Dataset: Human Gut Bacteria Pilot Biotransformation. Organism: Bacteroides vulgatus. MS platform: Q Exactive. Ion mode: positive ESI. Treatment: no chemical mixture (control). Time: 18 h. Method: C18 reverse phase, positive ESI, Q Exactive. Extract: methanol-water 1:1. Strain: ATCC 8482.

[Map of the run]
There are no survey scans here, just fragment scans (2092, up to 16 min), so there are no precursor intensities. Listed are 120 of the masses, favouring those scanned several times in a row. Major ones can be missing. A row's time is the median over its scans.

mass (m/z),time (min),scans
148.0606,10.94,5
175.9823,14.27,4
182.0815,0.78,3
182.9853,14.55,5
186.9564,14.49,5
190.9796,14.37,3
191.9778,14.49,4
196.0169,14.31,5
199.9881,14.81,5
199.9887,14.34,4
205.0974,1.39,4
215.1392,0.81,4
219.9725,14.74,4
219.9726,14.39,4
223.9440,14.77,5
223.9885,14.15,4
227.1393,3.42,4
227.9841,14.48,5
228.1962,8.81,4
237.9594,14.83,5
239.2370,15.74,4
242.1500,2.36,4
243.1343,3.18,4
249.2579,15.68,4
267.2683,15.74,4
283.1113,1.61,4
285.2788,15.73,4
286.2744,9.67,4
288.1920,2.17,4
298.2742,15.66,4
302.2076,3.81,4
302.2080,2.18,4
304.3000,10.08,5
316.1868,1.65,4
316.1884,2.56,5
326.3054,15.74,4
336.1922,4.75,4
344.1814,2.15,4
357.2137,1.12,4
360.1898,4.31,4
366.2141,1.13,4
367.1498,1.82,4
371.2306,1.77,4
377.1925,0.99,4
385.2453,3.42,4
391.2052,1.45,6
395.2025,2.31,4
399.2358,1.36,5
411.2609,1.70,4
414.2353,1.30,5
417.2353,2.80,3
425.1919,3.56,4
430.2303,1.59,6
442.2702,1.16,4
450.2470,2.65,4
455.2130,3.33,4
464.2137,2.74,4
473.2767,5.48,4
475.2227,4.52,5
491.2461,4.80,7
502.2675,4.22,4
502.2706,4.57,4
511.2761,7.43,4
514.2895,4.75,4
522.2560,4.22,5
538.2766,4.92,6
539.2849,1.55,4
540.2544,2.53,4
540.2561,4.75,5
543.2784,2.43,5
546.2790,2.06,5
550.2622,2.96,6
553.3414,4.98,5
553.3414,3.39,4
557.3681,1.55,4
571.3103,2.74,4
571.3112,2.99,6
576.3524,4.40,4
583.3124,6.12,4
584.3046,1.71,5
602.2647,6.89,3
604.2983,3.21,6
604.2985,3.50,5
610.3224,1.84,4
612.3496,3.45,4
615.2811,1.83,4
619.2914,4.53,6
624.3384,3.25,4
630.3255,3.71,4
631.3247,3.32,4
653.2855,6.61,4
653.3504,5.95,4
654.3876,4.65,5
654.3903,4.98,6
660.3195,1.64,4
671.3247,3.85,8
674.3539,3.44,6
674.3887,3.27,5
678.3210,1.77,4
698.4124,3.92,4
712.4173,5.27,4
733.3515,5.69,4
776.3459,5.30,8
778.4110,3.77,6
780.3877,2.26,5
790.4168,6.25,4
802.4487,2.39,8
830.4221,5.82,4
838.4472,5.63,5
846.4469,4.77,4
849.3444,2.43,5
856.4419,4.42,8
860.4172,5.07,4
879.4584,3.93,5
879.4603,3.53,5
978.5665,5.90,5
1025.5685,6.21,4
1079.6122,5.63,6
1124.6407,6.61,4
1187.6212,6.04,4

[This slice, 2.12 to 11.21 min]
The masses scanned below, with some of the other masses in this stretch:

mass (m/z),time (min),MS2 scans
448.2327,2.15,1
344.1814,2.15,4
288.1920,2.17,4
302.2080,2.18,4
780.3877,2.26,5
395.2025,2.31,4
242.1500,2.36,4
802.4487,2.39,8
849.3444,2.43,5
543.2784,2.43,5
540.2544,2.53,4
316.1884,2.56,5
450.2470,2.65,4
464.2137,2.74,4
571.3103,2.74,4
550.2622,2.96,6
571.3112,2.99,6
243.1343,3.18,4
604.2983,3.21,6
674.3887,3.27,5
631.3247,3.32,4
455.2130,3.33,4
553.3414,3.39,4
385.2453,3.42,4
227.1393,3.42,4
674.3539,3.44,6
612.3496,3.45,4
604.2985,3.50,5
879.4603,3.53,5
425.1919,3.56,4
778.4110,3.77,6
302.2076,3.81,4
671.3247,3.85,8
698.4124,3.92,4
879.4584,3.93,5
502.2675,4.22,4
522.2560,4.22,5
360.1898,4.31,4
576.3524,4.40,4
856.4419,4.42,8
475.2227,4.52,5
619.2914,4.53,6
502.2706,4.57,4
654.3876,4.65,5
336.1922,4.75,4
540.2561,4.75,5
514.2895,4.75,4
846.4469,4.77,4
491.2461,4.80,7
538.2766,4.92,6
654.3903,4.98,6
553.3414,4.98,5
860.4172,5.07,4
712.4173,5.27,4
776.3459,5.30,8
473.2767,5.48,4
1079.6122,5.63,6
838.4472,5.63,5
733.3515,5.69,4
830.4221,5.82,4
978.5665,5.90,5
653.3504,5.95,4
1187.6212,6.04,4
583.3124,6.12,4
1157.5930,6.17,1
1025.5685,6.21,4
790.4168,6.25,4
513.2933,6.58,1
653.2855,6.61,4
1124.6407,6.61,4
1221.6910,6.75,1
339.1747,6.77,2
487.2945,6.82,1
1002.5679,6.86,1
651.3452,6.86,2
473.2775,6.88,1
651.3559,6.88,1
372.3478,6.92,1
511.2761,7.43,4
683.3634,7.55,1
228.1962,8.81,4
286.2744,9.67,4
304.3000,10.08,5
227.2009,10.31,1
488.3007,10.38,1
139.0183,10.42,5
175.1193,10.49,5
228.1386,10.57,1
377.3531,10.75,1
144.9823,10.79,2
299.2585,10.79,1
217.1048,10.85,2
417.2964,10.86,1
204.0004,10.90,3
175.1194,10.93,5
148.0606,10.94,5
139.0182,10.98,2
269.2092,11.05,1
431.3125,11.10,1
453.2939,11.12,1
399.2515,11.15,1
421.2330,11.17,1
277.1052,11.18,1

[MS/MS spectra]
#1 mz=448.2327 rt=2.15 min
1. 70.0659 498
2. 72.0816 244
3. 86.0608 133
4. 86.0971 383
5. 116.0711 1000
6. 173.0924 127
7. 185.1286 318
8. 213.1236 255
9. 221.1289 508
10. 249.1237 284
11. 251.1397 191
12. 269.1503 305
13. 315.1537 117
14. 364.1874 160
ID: Low-mass fragments fit 173.0924 C7H13N2O3+, 116.0711 C5H10NO2+, 86.0971 C5H12N+.

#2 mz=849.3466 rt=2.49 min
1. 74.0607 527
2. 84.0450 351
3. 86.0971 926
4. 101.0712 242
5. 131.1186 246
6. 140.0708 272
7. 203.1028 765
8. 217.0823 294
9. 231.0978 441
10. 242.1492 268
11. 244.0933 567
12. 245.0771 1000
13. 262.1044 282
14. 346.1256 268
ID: Low-mass fragments fit 140.0708 C7H10NO2+, 131.1186 C6H15N2O+, 101.0712 C4H9N2O+, 86.0971 C5H12N+, 84.0450 C4H6NO+, 74.0607 C3H8NO+.

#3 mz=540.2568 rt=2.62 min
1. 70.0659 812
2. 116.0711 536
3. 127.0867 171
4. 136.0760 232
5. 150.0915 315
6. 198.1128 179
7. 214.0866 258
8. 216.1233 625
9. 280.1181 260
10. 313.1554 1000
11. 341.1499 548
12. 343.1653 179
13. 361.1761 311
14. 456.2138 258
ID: Ion C25H38N3O10+, likely [M+H]+ of C25H37N3O10; structure open. Estimated probability 0.89.
Peaks: 70.0659 C4H8N+ | 116.0711 C5H10NO2+ | 127.0867 C6H11N2O+ | 136.0760 C8H10NO+ | 150.0915 C9H12NO+ | 198.1128 C10H16NO3+ | 214.0866 C13H12NO2+ | 216.1233 C10H18NO4+ | 280.1181 C14H18NO5+ | 313.1554 C18H21N2O3+ | 343.1653 C19H23N2O4+ | 361.1761 C19H25N2O5+ | 456.2138 C24H30N3O6+
Chance of each structure for C25H37N3O10 [M+H]+: 11% CC(C)C(NCC(=O)C(O)C(O)C(O)CO)C(=O)NC(Cc1ccc(O)cc1)C(=O)N1CCCC1C(=O)O (in silico) | 6% CC(C)C(NC(=O)C(Cc1ccc(O)cc1)NCC(=O)C(O)C(O)C(O)CO)C(=O)N1CCCC1C(=O)O (in silico) | 83% none of these

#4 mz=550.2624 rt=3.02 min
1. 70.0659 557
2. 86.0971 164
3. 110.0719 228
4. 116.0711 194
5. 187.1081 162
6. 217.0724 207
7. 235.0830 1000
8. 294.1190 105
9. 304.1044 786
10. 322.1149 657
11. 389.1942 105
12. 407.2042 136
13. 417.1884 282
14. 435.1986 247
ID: Ion C24H36N7O8+, likely [M+H]+ of C24H35N7O8; structure open. Estimated probability 0.85. Class: Polypeptides.
Peaks: 70.0659 C4H8N+ | 86.0971 C5H12N+ | 110.0719 C5H8N3+ | 116.0711 C5H10NO2+ | 187.1081 C8H15N2O3+ | 217.0724 C10H9N4O2+ | 235.0830 C10H11N4O3+ | 294.1190 C11H20NO8+ | 322.1149 C13H16N5O5+ | 389.1942 C18H25N6O4+ | 407.2042 C18H27N6O5+ | 417.1884 C19H25N6O5+ | 435.1986 C19H27N6O6+

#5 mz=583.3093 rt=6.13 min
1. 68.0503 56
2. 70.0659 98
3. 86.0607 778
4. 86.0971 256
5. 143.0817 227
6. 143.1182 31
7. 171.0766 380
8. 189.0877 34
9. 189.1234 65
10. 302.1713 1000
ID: Tentative composition C26H43N6O9+. Estimated probability 0.80.
Peaks: 68.0503 C4H6N+ | 70.0659 C4H8N+ | 86.0607 C4H8NO+ | 86.0971 C5H12N+ | 143.0817 C6H11N2O2+ | 171.0766 C7H11N2O3+ | 189.1234 C8H17N2O3+ | 302.1713 C13H24N3O5+

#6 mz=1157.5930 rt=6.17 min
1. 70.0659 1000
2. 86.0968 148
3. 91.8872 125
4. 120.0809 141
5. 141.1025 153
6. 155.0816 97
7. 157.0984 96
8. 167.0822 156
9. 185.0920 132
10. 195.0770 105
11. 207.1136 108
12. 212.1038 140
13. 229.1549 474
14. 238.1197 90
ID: Low-mass fragments fit 167.0822 C8H11N2O2+, 155.0816 C7H11N2O2+, 141.1025 C7H13N2O+, 120.0809 C8H10N+, 86.0968 C5H12N+.

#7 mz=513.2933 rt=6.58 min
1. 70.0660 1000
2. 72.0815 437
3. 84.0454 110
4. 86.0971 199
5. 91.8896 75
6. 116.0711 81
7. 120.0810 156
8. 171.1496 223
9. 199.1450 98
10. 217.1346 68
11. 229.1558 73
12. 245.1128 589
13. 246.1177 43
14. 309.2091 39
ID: Low-mass fragments fit 171.1496 C9H19N2O+, 120.0810 C8H10N+, 116.0711 C5H10NO2+, 86.0971 C5H12N+.

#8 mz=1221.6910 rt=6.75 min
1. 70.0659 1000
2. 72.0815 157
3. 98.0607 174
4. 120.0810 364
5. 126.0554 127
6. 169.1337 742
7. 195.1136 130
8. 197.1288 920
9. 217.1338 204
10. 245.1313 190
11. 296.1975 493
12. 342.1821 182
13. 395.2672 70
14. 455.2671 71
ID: Low-mass fragments fit 169.1337 C9H17N2O+, 126.0554 C6H8NO2+, 120.0810 C8H10N+, 98.0607 C5H8NO+, 72.0815 C4H10N+.

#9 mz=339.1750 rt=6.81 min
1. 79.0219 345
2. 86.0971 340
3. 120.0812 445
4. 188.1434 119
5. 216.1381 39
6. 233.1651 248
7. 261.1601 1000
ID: Tentative formulas, best first: C17H27N2O3S+, score 0.10. Low-mass fragments fit 120.0812 C8H10N+, 86.0971 C5H12N+.

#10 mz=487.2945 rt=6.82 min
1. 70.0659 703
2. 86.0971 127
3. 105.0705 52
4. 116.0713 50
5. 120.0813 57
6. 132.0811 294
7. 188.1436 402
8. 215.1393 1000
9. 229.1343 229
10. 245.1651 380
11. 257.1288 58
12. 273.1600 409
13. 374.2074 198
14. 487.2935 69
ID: Ion C26H39N4O5+, likely [M+H]+ of C26H38N4O5; structure open. Estimated probability 0.77.
Peaks: 70.0659 C4H8N+ | 86.0971 C5H12N+ | 105.0705 C8H9+ | 116.0713 C5H10NO2+ | 120.0813 C8H10N+ | 132.0811 C9H10N+ | 188.1436 C13H18N+ | 215.1393 C10H19N2O3+ | 229.1343 C14H17N2O+ | 245.1651 C15H21N2O+ | 257.1288 C15H17N2O2+ | 273.1600 C16H21N2O2+ | 374.2074 C20H28N3O4+ | 487.2935 precursor

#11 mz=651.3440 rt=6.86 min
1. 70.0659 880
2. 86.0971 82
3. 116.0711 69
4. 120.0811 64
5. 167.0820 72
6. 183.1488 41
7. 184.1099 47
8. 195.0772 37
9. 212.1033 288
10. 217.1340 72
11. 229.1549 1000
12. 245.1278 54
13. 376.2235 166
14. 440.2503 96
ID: Tentative composition C29H47N8O9+. This spectrum alone may not be enough to confirm it. Estimated probability 0.57.
Peaks: 70.0659 C4H8N+ | 86.0971 C5H12N+ | 116.0711 C5H10NO2+ | 120.0811 C8H10N+ | 167.0820 C8H11N2O2+ | 183.1488 C10H19N2O+ | 212.1033 C9H14N3O3+ | 217.1340 C13H17N2O+ | 229.1549 C11H21N2O3+ | 376.2235 C20H30N3O4+

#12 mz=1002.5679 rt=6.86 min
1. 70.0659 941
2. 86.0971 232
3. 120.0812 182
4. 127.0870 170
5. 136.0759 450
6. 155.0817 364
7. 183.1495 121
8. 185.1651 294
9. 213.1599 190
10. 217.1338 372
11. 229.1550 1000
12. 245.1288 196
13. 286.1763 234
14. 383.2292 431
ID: Tentative composition C52H76N9O11+. Estimated probability 0.78.
Peaks: 70.0659 C4H8N+ | 86.0971 C5H12N+ | 120.0812 C8H10N+ | 127.0870 C6H11N2O+ | 136.0759 C8H10NO+ | 155.0817 C7H11N2O2+ | 183.1495 C10H19N2O+ | 185.1651 C10H21N2O+ | 213.1599 C11H21N2O2+ | 217.1338 C13H17N2O+ | 229.1550 C11H21N2O3+ | 245.1288 C14H17N2O2+ | 286.1763 C13H24N3O4+

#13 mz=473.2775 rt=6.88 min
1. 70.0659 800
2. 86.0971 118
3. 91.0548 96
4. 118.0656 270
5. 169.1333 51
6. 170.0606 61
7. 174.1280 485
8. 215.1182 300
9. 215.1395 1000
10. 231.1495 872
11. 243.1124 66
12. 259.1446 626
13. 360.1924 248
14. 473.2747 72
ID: Tentative composition C25H37N4O5+. Estimated probability 0.71.
Peaks: 70.0659 C4H8N+ | 86.0971 C5H12N+ | 91.0548 C7H7+ | 118.0656 C8H8N+ | 169.1333 C9H17N2O+ | 170.0606 C11H8NO+ | 174.1280 C12H16N+ | 215.1182 C13H15N2O+ | 215.1395 C10H19N2O3+ | 231.1495 C14H19N2O+ | 243.1124 C14H15N2O2+ | 259.1446 C15H19N2O2+ | 360.1924 C19H26N3O4+ | 473.2747 precursor

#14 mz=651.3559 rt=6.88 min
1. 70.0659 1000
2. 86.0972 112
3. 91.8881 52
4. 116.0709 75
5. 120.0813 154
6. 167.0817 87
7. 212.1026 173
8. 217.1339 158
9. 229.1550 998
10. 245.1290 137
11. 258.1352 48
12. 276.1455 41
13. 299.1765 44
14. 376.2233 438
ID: Low-mass fragments fit 167.0817 C8H11N2O2+, 120.0813 C8H10N+, 116.0709 C5H10NO2+.

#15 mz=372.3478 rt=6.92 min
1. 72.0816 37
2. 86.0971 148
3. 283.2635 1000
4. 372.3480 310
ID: [M]+ of C22H46NO3; probably 2-hexadecanoyloxyethyl-(2-hydroxyethyl)-dimethylazanium, CCCCCCCCCCCCCCCC(=O)OCC[N+](C)(C)CCO or a near isomer. Estimated probability 0.77.
Peaks: 86.0971 C5H12N+ | 283.2635 C18H35O2+ (C4H11NO lost) | 372.3480 precursor

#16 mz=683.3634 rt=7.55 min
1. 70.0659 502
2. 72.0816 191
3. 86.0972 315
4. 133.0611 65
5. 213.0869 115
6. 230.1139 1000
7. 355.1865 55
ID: Tentative composition C31H51N6O11+. Estimated probability 0.88.
Peaks: 70.0659 C4H8N+ | 72.0816 C4H10N+ | 86.0972 C5H12N+ | 133.0611 C4H9N2O3+ | 213.0869 C9H13N2O4+ | 230.1139 C9H16N3O4+ | 355.1865 C17H27N2O6+

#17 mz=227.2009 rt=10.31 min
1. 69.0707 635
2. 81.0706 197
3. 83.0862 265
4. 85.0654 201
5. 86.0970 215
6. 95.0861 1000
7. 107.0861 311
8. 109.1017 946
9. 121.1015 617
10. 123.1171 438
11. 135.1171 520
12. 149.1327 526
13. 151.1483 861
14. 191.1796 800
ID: Losses from the precursor: 2 H2O to 191.1796. Low-mass fragments fit 151.1483 C11H19+, 123.1171 C9H15+, 109.1017 C8H13+, 95.0861 C7H11+, 85.0654 C5H9O+, 83.0862 C6H11+, 81.0706 C6H9+.

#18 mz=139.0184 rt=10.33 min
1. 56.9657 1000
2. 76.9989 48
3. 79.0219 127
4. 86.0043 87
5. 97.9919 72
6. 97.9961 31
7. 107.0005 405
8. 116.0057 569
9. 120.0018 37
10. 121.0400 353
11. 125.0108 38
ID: Likely calcium adduct ion: CaC4H7N2O+. A better scan would help confirm this. Estimated probability 0.91.

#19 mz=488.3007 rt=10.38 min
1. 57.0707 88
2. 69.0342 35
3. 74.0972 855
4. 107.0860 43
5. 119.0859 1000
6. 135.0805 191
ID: Low-mass fragments fit 135.0805 C9H11O+, 119.0859 C9H11+.

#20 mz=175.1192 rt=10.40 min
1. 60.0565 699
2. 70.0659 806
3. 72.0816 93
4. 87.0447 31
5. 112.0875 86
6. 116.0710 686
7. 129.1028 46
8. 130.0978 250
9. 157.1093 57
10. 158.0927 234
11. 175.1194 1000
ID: [M+H]+ of C6H14N4O2; a weak lead is Arginine, NC(N)=NCCCC(N)C(=O)O or something close to it. Estimated probability 0.52. Class: Carboxylic acids and derivatives.
Peaks: 70.0659 C4H8N+ | 72.0816 C4H10N+ | 112.0875 C5H10N3+ (CH5NO2 lost) | 116.0710 C5H10NO2+ (CH5N3 lost) | 130.0978 C5H12N3O+ (CH3NO lost) | 157.1093 C6H13N4O+ (H2O lost) | 158.0927 C6H12N3O2+ (NH3 lost) | 175.1194 precursor
Chance of each structure for C6H14N4O2 [M+H]+: 49% Arginine, NC(N)=NCCCC(N)C(=O)O | 51% none of these

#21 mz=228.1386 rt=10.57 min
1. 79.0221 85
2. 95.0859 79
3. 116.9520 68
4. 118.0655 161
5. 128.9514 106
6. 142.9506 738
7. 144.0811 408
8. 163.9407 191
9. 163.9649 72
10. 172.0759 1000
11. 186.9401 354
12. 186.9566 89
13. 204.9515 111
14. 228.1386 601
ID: Tentative composition C15H18NO+. This spectrum alone may not be enough to confirm it. Estimated probability 0.84.
Peaks: 95.0859 C7H11+ | 118.0655 C8H8N+ | 144.0811 C10H10N+ (C5H8O lost) | 172.0759 C11H10NO+ (C4H8 lost) | 228.1386 precursor

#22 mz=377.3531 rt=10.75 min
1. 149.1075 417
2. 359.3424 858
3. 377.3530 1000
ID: The ion is C24H45N2O+. Estimated probability 0.99.
Peaks: 149.1075 C9H13N2+ | 359.3424 C24H43N2+ (H2O lost) | 377.3530 precursor

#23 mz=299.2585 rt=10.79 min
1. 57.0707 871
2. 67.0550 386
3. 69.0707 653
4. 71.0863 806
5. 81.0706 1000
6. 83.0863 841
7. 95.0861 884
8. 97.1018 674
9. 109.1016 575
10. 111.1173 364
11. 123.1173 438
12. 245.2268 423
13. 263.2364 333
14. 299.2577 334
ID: Ion C18H35O3+, likely [M+H]+ of C18H34O3; structure open. Estimated probability 0.84.
Peaks: 57.0707 C4H9+ | 67.0550 C5H7+ | 69.0707 C5H9+ | 71.0863 C5H11+ | 81.0706 C6H9+ | 83.0863 C6H11+ | 95.0861 C7H11+ | 97.1018 C7H13+ | 109.1016 C8H13+ | 111.1173 C8H15+ | 123.1173 C9H15+ | 245.2268 C18H29+ (3 H2O lost) | 299.2577 precursor

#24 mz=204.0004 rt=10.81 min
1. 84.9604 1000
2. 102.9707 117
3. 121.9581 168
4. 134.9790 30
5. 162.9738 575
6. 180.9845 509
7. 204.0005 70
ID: Reads as inorganic or metal-containing ion. Estimated probability 0.80.

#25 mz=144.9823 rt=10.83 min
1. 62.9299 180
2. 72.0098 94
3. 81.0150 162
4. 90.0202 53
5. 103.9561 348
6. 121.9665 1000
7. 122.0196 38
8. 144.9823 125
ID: Reads as inorganic or metal-containing ion. A better scan would help confirm this. Estimated probability 0.78.

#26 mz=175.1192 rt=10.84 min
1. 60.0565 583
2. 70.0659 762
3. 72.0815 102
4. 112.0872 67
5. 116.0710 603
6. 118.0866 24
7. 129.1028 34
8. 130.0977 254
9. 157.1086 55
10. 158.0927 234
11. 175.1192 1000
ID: C6H14N4O2, seen as [M+H]+. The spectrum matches Arginine, N=C(N)NCCCC(N)C(=O)O (MSI level 2).
Peaks: 70.0659 C4H8N+ | 72.0815 C4H10N+ | 112.0872 C5H10N3+ (CH5NO2 lost) | 116.0710 C5H10NO2+ from *CCCC(N)C(=O)O | 130.0977 C5H12N3O+ (CH3NO lost) | 157.1086 C6H13N4O+ (H2O lost) | 158.0927 C6H12N3O2+ (NH3 lost) | 175.1192 precursor

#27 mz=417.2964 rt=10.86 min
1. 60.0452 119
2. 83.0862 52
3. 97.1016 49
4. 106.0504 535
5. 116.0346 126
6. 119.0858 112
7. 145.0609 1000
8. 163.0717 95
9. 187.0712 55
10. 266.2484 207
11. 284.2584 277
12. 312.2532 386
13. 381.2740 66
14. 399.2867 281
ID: Ion C21H41N2O6+, likely [M+H]+ of C21H40N2O6; structure open. Estimated probability 0.98.
Peaks: 60.0452 C2H6NO+ | 83.0862 C6H11+ | 97.1016 C7H13+ | 106.0504 C3H8NO3+ | 116.0346 C4H6NO3+ | 119.0858 C9H11+ | 145.0609 C5H9N2O3+ | 163.0717 C5H11N2O4+ | 187.0712 C7H11N2O4+ | 266.2484 C17H32NO+ | 284.2584 C17H34NO2+ | 312.2532 C18H34NO3+ | 399.2867 C21H39N2O5+ (H2O lost)
Chance of each structure for C21H40N2O6 [M+H]+: 15% CCCCCCCCCCCCCC(O)CC(=O)NCC(=O)NC(CO)C(=O)O (in silico) | 6% CC(C)CCCCCCCCCCC(O)CC(=O)NCC(=O)NC(CO)C(=O)O (in silico) | 79% none of these

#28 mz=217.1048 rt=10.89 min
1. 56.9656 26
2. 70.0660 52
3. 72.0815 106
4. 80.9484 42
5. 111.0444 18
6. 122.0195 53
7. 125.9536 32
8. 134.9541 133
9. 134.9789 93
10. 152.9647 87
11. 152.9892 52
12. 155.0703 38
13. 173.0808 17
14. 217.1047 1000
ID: Not annotated.

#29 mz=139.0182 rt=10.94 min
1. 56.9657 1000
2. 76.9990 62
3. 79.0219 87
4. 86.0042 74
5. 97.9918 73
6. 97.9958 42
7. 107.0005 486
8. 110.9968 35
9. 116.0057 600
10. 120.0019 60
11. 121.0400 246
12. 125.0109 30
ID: Likely calcium adduct ion: CaC4H7N2O+. A better scan would help confirm this. Estimated probability 0.91.

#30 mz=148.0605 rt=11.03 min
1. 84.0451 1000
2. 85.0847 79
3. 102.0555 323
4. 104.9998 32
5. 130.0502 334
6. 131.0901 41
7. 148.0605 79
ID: [M+H]+ of glutamic acid (C5H9NO4); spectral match. O=C(O)CCC(N)C(=O)O. Belongs to Carboxylic acids and derivatives.
Peaks: 84.0451 C4H6NO+ (CH2O2 + H2O lost) | 102.0555 C4H8NO2+ (CH2O2 lost) | 130.0502 C5H8NO3+ (H2O lost) | 148.0605 precursor

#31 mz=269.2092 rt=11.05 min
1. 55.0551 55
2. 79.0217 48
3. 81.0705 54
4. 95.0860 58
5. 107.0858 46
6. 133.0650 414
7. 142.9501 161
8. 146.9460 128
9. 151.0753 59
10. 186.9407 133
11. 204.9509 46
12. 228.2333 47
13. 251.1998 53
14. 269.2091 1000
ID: Tentative composition C14H30NaO3+.

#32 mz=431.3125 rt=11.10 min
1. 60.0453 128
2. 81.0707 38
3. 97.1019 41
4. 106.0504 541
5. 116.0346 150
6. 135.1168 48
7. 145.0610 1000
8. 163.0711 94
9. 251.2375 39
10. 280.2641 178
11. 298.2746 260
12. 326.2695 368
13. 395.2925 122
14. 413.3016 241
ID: Ion C22H43N2O6+, likely [M+H]+ of C22H42N2O6; structure open. Estimated probability 1.00. Class: Carboxylic acids and derivatives.
Peaks: 60.0453 C2H6NO+ | 97.1019 C7H13+ | 106.0504 C3H8NO3+ | 116.0346 C4H6NO3+ | 135.1168 C10H15+ | 145.0610 C5H9N2O3+ | 163.0711 C5H11N2O4+ | 280.2641 C18H34NO+ | 298.2746 C18H36NO2+ | 326.2695 C19H36NO3+ | 395.2925 C22H39N2O4+ (2 H2O lost) | 413.3016 C22H41N2O5+ (H2O lost)

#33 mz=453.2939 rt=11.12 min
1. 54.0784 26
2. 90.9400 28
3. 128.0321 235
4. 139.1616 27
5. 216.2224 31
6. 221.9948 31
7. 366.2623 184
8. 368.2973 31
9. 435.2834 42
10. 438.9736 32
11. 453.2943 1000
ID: Elutes with scan 32, and together they fit one molecule, C22H42N2O6, as [M+H]+ there and [M+Na]+ here. That would make the ion C22H42N2NaO6+.
Peaks: 128.0321 C3H7NNaO3+ | 366.2623 C19H37NNaO4+ (C3H5NO2 lost) | 435.2834 C22H40N2NaO5+ (H2O lost) | 453.2943 precursor
Chance of each structure for C22H42N2O6 [M+Na]+: 9% N-3-hydroxy-13-methyl-hexadecanoyl glycyl-serine, CC(C)CCCCCCCCCCCC(O)CC(=O)NCC(=O)NC(CO)C(=O)O | 4% CCCCCCCCCCCCCCCC(=O)NC(CO)C(=O)NC(CO)C(=O)O (in silico) | 87% none of these

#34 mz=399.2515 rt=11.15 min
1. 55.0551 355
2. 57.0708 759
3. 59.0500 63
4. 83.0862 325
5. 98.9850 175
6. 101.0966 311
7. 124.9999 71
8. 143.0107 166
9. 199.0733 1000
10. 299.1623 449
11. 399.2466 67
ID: C18H39O7P, seen as [M+H]+; assigned to Tri(butoxyethyl)phosphate, CCCCOCCOP(=O)(OCCOCCCC)OCCOCCCC. Estimated probability 0.97.
Peaks: 55.0551 C4H7+ | 57.0708 C4H9+ from *CCCC | 59.0500 C3H7O+ | 83.0862 C6H11+ | 98.9850 H4O4P+ | 101.0966 C6H13O+ from *CCOCCCC | 124.9999 C2H6O4P+ | 143.0107 C2H8O5P+ | 199.0733 C6H16O5P+ | 299.1623 C12H28O6P+ from *OP(=O)(OCCOCCCC)OCCOCCCC
Chance of each structure for C18H39O7P [M+H]+: 97% Tri(butoxyethyl)phosphate, CCCCOCCOP(=O)(OCCOCCCC)OCCOCCCC | 3% none of these

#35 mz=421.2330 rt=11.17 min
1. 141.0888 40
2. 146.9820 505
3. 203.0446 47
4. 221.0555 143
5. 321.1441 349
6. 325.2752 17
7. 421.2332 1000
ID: Appears at about the same time as scan 34, and the two masses fit one molecule, C18H39O7P, as [M+H]+ there and [M+Na]+ here. That would make the ion C18H39NaO7P+.
Peaks: 141.0888 C6H14NaO2+ | 146.9820 C2H5NaO4P+ | 203.0446 C6H13NaO4P+ | 221.0555 C6H15NaO5P+ | 321.1441 C12H27NaO6P+ | 421.2332 precursor
Chance of each structure for C18H39O7P [M+Na]+: 17% Tri(butoxyethyl)phosphate, CCCCOCCOP(=O)(OCCOCCCC)OCCOCCCC | 83% none of these

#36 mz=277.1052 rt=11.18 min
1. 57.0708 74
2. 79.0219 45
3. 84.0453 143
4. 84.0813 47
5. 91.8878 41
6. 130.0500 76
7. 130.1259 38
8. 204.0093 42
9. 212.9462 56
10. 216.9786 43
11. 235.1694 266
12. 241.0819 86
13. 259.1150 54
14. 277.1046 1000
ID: Low-mass fragments fit 130.0500 C5H8NO3+, 84.0813 C5H10N+.

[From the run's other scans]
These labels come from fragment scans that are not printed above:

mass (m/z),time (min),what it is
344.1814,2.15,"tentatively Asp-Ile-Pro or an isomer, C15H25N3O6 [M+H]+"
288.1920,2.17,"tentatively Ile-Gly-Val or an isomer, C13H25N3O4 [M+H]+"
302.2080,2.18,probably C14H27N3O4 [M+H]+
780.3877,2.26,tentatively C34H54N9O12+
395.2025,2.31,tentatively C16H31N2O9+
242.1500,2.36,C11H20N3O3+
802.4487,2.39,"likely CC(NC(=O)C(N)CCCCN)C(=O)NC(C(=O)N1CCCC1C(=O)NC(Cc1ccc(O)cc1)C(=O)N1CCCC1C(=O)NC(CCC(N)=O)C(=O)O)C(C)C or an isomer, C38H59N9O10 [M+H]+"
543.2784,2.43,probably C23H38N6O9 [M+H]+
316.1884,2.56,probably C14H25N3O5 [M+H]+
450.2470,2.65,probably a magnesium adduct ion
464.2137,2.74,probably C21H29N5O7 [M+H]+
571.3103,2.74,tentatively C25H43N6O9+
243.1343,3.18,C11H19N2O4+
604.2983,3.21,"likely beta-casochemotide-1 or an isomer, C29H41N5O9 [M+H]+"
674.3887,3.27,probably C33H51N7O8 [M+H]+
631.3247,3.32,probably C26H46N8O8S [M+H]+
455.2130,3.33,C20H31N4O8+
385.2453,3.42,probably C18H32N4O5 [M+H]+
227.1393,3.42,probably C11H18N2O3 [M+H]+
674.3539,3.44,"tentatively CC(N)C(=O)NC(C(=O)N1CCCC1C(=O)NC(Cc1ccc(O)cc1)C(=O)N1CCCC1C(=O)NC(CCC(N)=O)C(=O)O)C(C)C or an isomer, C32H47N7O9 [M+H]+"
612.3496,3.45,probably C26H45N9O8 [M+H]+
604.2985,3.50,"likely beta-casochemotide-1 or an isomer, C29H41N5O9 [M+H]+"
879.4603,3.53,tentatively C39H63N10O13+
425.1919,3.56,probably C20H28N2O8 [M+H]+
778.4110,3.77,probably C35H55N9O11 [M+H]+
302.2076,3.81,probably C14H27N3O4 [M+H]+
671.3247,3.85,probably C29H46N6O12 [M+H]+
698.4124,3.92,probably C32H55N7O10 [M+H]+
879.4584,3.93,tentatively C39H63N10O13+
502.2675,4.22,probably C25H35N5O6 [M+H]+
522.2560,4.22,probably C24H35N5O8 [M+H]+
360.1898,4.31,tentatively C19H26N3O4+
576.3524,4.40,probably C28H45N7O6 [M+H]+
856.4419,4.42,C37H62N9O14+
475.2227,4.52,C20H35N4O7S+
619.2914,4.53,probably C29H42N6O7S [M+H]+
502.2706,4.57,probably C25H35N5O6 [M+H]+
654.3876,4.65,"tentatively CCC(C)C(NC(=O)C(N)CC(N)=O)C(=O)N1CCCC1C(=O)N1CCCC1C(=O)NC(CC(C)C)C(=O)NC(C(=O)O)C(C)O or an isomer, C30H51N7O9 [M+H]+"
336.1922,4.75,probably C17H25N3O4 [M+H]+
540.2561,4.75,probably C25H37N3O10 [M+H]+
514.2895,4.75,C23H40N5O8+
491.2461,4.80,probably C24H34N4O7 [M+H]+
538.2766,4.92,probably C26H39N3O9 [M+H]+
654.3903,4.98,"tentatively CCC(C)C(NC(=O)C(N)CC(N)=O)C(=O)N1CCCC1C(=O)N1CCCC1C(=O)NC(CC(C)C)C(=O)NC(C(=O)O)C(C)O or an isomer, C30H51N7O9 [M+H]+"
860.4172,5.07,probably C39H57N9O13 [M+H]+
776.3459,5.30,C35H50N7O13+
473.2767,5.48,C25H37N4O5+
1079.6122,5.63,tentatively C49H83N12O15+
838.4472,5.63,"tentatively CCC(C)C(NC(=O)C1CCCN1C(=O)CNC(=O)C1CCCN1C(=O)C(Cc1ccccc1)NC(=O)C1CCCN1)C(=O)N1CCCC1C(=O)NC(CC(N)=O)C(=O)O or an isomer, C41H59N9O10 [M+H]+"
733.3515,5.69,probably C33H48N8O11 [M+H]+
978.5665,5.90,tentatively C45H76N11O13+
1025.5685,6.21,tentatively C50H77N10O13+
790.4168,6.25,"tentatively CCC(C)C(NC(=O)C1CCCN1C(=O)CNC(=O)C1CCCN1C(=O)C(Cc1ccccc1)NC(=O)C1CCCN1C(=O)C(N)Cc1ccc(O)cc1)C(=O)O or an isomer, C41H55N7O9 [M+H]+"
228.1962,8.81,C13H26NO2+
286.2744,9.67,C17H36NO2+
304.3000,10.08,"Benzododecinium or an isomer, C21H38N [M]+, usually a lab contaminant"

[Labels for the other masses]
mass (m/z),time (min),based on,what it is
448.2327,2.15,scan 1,unknown
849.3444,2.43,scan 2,unknown
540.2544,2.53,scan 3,probably C25H37N3O10 [M+H]+
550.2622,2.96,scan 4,probably C24H35N7O8 [M+H]+
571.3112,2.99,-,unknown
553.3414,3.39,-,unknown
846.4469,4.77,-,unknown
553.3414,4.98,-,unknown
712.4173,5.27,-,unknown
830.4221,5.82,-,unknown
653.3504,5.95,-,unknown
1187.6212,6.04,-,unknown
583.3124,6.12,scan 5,tentatively C26H43N6O9+
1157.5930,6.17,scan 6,unknown
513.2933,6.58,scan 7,unknown
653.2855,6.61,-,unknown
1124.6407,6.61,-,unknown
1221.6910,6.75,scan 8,unknown
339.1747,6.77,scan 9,unknown
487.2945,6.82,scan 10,probably C26H38N4O5 [M+H]+
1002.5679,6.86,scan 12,tentatively C52H76N9O11+
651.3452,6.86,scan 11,tentatively C29H47N8O9+
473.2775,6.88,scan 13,tentatively C25H37N4O5+
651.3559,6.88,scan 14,unknown
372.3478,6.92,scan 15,"likely 2-hexadecanoyloxyethyl-(2-hydroxyethyl)-dimethylazanium or an isomer, C22H46NO3 [M]+"
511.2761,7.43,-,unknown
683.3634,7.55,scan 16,tentatively C31H51N6O11+
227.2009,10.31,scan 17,unknown
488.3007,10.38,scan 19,unknown
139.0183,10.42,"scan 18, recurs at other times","probably a calcium adduct ion (perhaps background, or a peak's tail)"
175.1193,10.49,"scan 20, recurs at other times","tentatively Arginine or an isomer, C6H14N4O2 [M+H]+ (perhaps background, or a peak's tail)"
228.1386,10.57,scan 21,tentatively C15H18NO+
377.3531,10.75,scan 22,C24H45N2O+
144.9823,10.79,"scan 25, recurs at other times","probably an inorganic or metal-containing ion (perhaps background, or a peak's tail)"
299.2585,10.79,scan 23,probably C18H34O3 [M+H]+
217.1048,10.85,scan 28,unknown
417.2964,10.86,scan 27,probably C21H40N2O6 [M+H]+
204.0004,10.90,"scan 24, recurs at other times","probably an inorganic or metal-containing ion (perhaps background, or a peak's tail)"
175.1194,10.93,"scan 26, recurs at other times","putatively Arginine, C6H14N4O2 [M+H]+ (perhaps background, or a peak's tail)"
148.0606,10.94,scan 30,"putatively glutamic acid, C5H9NO4 [M+H]+"
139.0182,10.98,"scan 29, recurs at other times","probably a calcium adduct ion (perhaps background, or a peak's tail)"
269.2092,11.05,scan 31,tentatively C14H30NaO3+
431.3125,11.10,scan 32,probably C22H42N2O6 [M+H]+
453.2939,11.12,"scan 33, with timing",probably [M+Na]+ of the molecule that gives 431.3125 (C22H42N2O6)
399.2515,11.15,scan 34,"Tri(butoxyethyl)phosphate, C18H39O7P [M+H]+, usually a lab contaminant"
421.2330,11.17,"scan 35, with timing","probably [M+Na]+ of the molecule that gives 399.2515 (Tri(butoxyethyl)phosphate), usually a lab contaminant"
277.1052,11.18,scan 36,unknown

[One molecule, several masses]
- At 11.10 min, 2 masses probably come from one molecule, C22H42N2O6: 431.3125 [M+H]+ and 453.2939 [M+Na]+.
- At 11.15 min, 2 masses probably come from one molecule, Tri(butoxyethyl)phosphate (C18H39O7P), usually a lab contaminant: 399.2515 [M+H]+ and 421.2330 [M+Na]+.